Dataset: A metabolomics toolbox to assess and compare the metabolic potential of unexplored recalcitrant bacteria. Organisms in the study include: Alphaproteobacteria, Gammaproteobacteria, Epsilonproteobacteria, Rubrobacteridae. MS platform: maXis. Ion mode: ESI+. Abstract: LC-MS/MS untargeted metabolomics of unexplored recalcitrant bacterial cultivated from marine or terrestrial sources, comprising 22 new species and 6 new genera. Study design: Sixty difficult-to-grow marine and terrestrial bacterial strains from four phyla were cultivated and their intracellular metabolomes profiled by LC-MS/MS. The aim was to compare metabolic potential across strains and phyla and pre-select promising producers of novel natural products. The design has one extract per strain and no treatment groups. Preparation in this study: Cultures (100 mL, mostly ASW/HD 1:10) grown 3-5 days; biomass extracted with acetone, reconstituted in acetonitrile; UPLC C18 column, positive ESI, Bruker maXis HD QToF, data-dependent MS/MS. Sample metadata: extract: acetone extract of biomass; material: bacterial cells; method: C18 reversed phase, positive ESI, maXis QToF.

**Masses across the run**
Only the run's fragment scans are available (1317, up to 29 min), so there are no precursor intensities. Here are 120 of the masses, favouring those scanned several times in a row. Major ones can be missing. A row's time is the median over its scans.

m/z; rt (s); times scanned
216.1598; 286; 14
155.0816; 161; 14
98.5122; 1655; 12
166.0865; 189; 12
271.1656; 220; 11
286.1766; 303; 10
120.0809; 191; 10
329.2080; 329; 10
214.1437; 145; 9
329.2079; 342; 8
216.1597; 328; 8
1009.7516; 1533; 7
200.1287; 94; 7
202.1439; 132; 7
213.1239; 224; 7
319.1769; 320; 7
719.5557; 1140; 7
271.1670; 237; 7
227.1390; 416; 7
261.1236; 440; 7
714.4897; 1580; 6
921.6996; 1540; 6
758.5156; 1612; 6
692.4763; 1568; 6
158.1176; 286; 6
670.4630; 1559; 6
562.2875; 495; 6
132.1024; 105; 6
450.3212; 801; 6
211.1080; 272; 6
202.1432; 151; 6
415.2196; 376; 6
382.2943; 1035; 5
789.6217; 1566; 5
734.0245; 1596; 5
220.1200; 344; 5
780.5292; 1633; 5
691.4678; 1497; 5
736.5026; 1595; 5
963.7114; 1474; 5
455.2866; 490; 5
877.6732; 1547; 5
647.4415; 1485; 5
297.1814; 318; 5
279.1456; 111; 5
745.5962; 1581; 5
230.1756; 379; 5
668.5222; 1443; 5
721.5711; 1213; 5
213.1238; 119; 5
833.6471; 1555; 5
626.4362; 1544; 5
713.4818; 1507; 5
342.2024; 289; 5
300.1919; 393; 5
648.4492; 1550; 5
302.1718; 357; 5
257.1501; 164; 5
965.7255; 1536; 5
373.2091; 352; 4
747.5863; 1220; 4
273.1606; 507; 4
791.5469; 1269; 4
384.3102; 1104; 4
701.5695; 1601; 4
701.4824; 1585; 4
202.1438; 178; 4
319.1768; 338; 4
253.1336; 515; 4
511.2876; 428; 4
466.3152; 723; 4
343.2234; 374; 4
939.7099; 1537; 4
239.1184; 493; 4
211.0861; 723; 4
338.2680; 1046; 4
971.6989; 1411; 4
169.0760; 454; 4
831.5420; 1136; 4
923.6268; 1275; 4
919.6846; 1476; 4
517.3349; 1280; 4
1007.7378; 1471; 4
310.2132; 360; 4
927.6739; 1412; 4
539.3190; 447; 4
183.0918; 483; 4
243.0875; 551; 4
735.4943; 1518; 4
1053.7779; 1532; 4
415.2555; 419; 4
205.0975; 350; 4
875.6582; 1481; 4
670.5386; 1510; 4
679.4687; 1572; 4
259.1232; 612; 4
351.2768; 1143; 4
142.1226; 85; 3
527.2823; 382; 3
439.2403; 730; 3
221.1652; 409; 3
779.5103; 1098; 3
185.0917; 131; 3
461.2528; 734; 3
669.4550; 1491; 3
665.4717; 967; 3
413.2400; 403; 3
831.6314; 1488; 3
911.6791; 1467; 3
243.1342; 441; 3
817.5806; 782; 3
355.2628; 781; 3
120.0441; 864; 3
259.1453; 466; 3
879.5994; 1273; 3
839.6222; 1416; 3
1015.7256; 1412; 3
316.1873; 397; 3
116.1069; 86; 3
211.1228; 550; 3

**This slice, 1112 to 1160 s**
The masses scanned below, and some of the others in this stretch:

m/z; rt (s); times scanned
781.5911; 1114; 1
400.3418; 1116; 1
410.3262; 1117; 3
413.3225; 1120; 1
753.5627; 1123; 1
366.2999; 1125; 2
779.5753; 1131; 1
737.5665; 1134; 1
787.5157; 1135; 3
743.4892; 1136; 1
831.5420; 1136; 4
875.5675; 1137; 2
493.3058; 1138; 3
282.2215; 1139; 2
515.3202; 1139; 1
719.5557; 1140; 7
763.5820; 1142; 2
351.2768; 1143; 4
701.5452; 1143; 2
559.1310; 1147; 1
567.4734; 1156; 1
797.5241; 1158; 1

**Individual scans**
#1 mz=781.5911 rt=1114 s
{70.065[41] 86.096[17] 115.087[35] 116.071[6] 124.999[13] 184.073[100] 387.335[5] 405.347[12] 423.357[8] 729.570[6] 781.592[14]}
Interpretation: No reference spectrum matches. No formula scored well. By mass alone: 116.071 C5H10NO2+, 115.087 C5H11N2O+, 86.096 C5H12N+, 70.065 C4H8N+.

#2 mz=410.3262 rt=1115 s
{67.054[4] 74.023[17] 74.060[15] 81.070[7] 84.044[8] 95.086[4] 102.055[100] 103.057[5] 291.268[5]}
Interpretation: Fragment formulas: 102.055 C4H8NO2+, 74.023 C2H4NO2+. A weak lead: FA 20:1;O amide of homoserine lactone, C24H43NO4, [M+H]+. Confidence 0.64.

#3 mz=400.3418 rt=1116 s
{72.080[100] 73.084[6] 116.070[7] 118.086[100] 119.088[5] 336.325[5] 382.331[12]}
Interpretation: Assigned ions: 382.331 C23H44NO3+, 118.086 C5H12NO2+, 116.070 C5H10NO2+, 72.080 C4H10N+. The ion is C23H46NO4+. Confidence 1.00. Class: Carboxylic acids and derivatives.

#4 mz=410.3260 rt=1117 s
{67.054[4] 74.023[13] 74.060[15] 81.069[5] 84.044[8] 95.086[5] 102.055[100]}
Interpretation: Assigned ions: 102.055 C4H8NO2+, 74.060 C3H8NO+, 74.023 C2H4NO2+. A weak lead: FA 20:1;O amide of homoserine lactone, C24H43NO4, [M+H]+. Confidence 0.64.

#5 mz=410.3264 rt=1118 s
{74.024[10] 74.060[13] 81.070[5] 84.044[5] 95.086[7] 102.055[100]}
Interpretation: Peaks explained: 102.055 C4H8NO2+, 95.086 C7H11+, 74.060 C3H8NO+, 74.024 C2H4NO2+. A weak lead: FA 20:1;O amide of homoserine lactone, C24H43NO4, [M+H]+. Confidence 0.64.

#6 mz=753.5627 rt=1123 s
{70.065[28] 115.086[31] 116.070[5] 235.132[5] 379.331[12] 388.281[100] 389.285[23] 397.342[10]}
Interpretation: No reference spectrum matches. Ranked ion formulas (unconfirmed): C42H77N2O9+, score 0.29. By mass alone: 116.070 C5H10NO2+, 115.086 C5H11N2O+, 70.065 C4H8N+.

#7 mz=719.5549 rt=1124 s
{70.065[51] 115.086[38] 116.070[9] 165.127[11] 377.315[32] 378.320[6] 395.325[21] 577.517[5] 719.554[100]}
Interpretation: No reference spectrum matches. Ranked ion formulas (unconfirmed): C42H75N2O7+, score 0.13. By mass alone: 116.070 C5H10NO2+, 115.086 C5H11N2O+, 70.065 C4H8N+.

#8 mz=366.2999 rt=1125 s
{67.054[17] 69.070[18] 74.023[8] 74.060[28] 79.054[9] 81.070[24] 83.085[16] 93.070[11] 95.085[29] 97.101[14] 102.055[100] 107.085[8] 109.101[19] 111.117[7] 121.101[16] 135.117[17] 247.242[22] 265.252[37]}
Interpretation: Fragment formulas: 265.252 C18H33O+, 102.055 C4H8NO2+. A weak lead: FA 18:1 amide of homoserine lactone, C22H39NO3, [M+H]+. Confidence 0.55.

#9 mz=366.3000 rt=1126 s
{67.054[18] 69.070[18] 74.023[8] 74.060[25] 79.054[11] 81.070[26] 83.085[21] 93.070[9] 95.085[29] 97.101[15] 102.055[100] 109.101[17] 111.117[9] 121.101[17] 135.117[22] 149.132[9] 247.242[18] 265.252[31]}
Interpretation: A weak lead: FA 18:1 amide of homoserine lactone, C22H39NO3, [M+H]+. Confidence 0.55.

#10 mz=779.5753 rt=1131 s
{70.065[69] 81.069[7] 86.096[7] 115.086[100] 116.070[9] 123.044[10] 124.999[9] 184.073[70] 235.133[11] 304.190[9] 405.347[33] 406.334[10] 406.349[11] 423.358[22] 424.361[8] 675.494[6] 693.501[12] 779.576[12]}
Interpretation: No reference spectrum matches. No formula scored well. By mass alone: 116.070 C5H10NO2+, 115.086 C5H11N2O+, 86.096 C5H12N+, 81.069 C6H9+, 70.065 C4H8N+.

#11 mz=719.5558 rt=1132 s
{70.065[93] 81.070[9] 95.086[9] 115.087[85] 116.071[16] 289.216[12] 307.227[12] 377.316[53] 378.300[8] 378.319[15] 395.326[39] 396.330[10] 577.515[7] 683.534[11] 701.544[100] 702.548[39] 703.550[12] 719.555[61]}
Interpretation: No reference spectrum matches. Ranked ion formulas (unconfirmed): C40H76N2NaO7+, score 0.31. Neutral losses: H2O to 701.544, 2 H2O to 683.534. By mass alone: 116.071 C5H10NO2+, 115.087 C5H11N2O+, 95.086 C7H11+, 81.070 C6H9+, 70.065 C4H8N+.

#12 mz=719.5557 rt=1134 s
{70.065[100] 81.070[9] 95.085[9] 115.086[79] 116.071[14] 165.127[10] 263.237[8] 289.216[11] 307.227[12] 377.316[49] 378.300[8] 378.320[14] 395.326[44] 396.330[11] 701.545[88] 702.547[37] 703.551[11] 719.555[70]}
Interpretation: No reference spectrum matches. Ranked ion formulas (unconfirmed): C40H76N2NaO7+, score 0.36. Neutral losses: H2O to 701.545. By mass alone: 116.071 C5H10NO2+, 115.086 C5H11N2O+, 95.085 C7H11+, 81.070 C6H9+, 70.065 C4H8N+.

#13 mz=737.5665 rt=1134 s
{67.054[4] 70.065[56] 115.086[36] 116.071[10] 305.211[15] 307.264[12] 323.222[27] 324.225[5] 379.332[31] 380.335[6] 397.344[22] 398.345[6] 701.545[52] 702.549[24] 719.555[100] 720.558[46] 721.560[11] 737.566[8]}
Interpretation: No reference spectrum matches. No formula scored well. Neutral losses: H2O to 719.555, 2 H2O to 701.545. By mass alone: 116.071 C5H10NO2+, 115.086 C5H11N2O+, 70.065 C4H8N+.

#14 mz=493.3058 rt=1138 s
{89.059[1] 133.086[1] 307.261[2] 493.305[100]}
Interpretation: Best ion formula, uncertain: C30H41N2O4+. This scan alone may not settle the call. Confidence 0.76.

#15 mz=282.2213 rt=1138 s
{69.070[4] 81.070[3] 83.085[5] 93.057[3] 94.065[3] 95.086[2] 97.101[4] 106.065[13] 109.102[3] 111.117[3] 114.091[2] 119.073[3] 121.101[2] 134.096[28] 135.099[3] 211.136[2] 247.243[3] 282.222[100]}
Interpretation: Fragments: 134.096 C9H12N+, 106.065 C7H8N+, 97.101 C7H13+, 94.065 C6H8N+, 83.085 C6H11+, 69.070 C5H9+. Ion C20H28N+, likely [M+H]+ of C20H27N; structure open. Confidence 0.98.

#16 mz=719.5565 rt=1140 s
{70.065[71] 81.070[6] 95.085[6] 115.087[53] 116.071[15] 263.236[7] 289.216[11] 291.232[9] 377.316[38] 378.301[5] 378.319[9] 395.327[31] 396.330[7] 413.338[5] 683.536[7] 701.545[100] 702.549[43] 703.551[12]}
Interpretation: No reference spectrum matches. Ranked ion formulas (unconfirmed): C42H75N2O7+, score 0.61. If right, neutral C42H74N2O7, [M+H]+. Under C42H75N2O7+: fragment formulas: 701.545 C42H73N2O6+, 115.087 C5H11N2O+, 70.065 C4H8N+. Neutral losses: H2O to 701.545.

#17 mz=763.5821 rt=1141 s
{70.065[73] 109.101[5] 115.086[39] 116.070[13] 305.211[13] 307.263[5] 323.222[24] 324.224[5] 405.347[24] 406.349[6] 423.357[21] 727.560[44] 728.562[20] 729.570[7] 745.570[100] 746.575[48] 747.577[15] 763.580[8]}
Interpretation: Assigned product ions: 745.570 C44H77N2O7+, 70.065 C4H8N+. Best ion formula, uncertain: C44H79N2O8+. Confidence 0.67.

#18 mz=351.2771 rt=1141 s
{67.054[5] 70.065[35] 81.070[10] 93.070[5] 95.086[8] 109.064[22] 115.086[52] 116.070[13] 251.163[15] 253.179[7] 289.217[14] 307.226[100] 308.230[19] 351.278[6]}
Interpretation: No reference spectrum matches. No formula scored well. By mass alone: 116.070 C5H10NO2+, 115.086 C5H11N2O+, 95.086 C7H11+, 81.070 C6H9+, 70.065 C4H8N+.

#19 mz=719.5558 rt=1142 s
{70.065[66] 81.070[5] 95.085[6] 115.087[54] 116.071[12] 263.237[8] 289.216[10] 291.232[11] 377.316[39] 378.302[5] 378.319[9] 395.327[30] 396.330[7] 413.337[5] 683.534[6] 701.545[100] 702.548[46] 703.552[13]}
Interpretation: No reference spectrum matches. Ranked ion formulas (unconfirmed): C40H76N2NaO7+, score 0.35. Neutral losses: H2O to 701.545. By mass alone: 116.071 C5H10NO2+, 115.087 C5H11N2O+, 95.085 C7H11+, 81.070 C6H9+, 70.065 C4H8N+.

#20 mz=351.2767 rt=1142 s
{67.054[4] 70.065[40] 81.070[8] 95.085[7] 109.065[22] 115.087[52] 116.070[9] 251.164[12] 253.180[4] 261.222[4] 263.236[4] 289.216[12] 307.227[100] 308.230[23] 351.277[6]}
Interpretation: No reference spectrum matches. No formula scored well. By mass alone: 116.070 C5H10NO2+, 115.087 C5H11N2O+, 95.085 C7H11+, 81.070 C6H9+, 70.065 C4H8N+.

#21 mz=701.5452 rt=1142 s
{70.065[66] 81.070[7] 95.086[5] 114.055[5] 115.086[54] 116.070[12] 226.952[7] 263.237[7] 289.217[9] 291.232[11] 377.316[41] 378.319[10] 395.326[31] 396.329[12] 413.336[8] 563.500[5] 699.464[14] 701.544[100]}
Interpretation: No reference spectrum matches. Ranked ion formulas (unconfirmed): C42H73N2O6+, score 0.42. By mass alone: 116.070 C5H10NO2+, 115.086 C5H11N2O+, 95.086 C7H11+, 81.070 C6H9+, 70.065 C4H8N+.

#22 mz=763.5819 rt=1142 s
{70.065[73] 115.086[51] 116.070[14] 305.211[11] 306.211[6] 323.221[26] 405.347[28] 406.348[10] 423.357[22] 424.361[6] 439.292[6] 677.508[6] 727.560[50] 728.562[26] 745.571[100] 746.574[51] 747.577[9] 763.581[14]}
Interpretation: Peaks explained: 745.571 C44H77N2O7+, 70.065 C4H8N+. Best ion formula, uncertain: C44H79N2O8+. Confidence 0.67.

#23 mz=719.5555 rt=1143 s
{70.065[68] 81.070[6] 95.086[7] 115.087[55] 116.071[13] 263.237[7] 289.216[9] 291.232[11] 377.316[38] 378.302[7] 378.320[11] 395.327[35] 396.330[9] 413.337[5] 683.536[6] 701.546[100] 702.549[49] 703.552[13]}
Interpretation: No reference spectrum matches. Ranked ion formulas (unconfirmed): C42H75N2O7+, score 0.66. If right, neutral C42H74N2O7, [M+H]+. Under C42H75N2O7+: assigned product ions: 701.546 C42H73N2O6+, 395.327 C23H43N2O3+, 377.316 C23H41N2O2+, 116.071 C5H10NO2+, 115.087 C5H11N2O+, 70.065 C4H8N+. Neutral losses: H2O to 701.546.

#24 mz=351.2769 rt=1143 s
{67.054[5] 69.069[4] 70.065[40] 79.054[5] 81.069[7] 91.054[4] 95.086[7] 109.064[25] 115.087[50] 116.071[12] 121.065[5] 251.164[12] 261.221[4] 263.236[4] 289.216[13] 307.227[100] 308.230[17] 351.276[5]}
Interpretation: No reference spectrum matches. No formula scored well. By mass alone: 116.071 C5H10NO2+, 115.087 C5H11N2O+, 95.086 C7H11+, 81.069 C6H9+, 70.065 C4H8N+.

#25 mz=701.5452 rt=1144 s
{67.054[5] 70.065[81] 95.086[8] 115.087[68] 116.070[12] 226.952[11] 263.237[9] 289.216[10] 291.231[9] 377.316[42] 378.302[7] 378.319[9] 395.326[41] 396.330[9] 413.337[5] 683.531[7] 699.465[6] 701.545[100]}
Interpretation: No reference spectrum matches. Ranked ion formulas (unconfirmed): C42H73N2O6+, score 0.47. By mass alone: 116.070 C5H10NO2+, 115.087 C5H11N2O+, 95.086 C7H11+, 70.065 C4H8N+, 67.054 C5H7+.

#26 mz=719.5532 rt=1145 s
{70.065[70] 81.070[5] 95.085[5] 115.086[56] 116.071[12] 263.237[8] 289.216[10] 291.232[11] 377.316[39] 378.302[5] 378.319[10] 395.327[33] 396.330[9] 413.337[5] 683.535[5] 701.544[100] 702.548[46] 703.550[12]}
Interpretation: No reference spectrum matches. Ranked ion formulas (unconfirmed): C40H76N2NaO7+, score 0.56. If right, neutral C40H76N2O7, [M+Na]+. Under C40H76N2NaO7+: peaks explained: 701.544 C40H74N2NaO6+, 115.086 C5H11N2O+, 70.065 C4H8N+. Neutral losses: H2O to 701.544.

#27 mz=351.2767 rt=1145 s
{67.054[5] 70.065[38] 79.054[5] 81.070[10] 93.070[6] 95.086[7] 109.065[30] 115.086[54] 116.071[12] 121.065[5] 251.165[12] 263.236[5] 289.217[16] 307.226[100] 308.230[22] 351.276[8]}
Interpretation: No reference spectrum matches. No formula scored well. By mass alone: 116.071 C5H10NO2+, 115.086 C5H11N2O+, 95.086 C7H11+, 81.070 C6H9+, 70.065 C4H8N+.

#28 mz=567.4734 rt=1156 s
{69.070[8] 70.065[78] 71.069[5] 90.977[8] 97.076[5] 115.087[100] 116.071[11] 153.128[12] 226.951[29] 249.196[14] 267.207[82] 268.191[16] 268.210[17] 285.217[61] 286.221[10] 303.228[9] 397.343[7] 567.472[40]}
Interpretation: Assigned ions: 267.207 C15H27N2O2+, 115.087 C5H11N2O+, 70.065 C4H8N+. Best ion formula, uncertain: C33H63N2O5+. Confidence 0.77.
Structure candidates for C33H62N2O5 [M+H]+, most likely first:
- CCCCCCCCC=CCCCCCCCC(=O)OC(CCC)CCCCCC(=O)NC(CCCN)C(=O)O, p=0.13
- CCCCCC=CCCCCCCCC(=O)OC(CCCCCC)CCCCCC(=O)NC(CCCN)C(=O)O, p=0.08
- CCCCCCC=CCCCCCCCC(=O)OC(CCCCC)CCCCCC(=O)NC(CCCN)C(=O)O, p=0.04
- other, p=0.75

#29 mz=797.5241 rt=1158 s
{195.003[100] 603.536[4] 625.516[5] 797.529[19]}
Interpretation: Ion C42H79NaO10P+, likely [M+Na]+ of C42H79O10P; structure open. Confidence 0.93. Class: Glycerophospholipids.

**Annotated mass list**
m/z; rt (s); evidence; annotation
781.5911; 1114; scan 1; no label
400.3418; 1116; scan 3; C23H46NO4+
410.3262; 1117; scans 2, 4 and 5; tentatively FA 20:1;O amide of homoserine lactone, C24H43NO4 [M+H]+
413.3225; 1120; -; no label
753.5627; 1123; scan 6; no label
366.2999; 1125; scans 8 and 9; tentatively FA 18:1 amide of homoserine lactone, C22H39NO3 [M+H]+
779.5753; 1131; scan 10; no label
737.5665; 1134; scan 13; no label
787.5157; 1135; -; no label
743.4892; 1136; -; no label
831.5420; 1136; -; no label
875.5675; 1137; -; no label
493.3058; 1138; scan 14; tentatively C30H41N2O4+
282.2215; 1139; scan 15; probably C20H27N [M+H]+
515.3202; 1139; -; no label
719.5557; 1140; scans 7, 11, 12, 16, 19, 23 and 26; no label
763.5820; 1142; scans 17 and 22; tentatively C44H79N2O8+
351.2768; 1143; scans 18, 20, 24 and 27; no label
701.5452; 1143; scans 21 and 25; no label
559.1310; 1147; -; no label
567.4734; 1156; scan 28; tentatively C33H63N2O5+
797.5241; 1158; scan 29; probably C42H79O10P [M+Na]+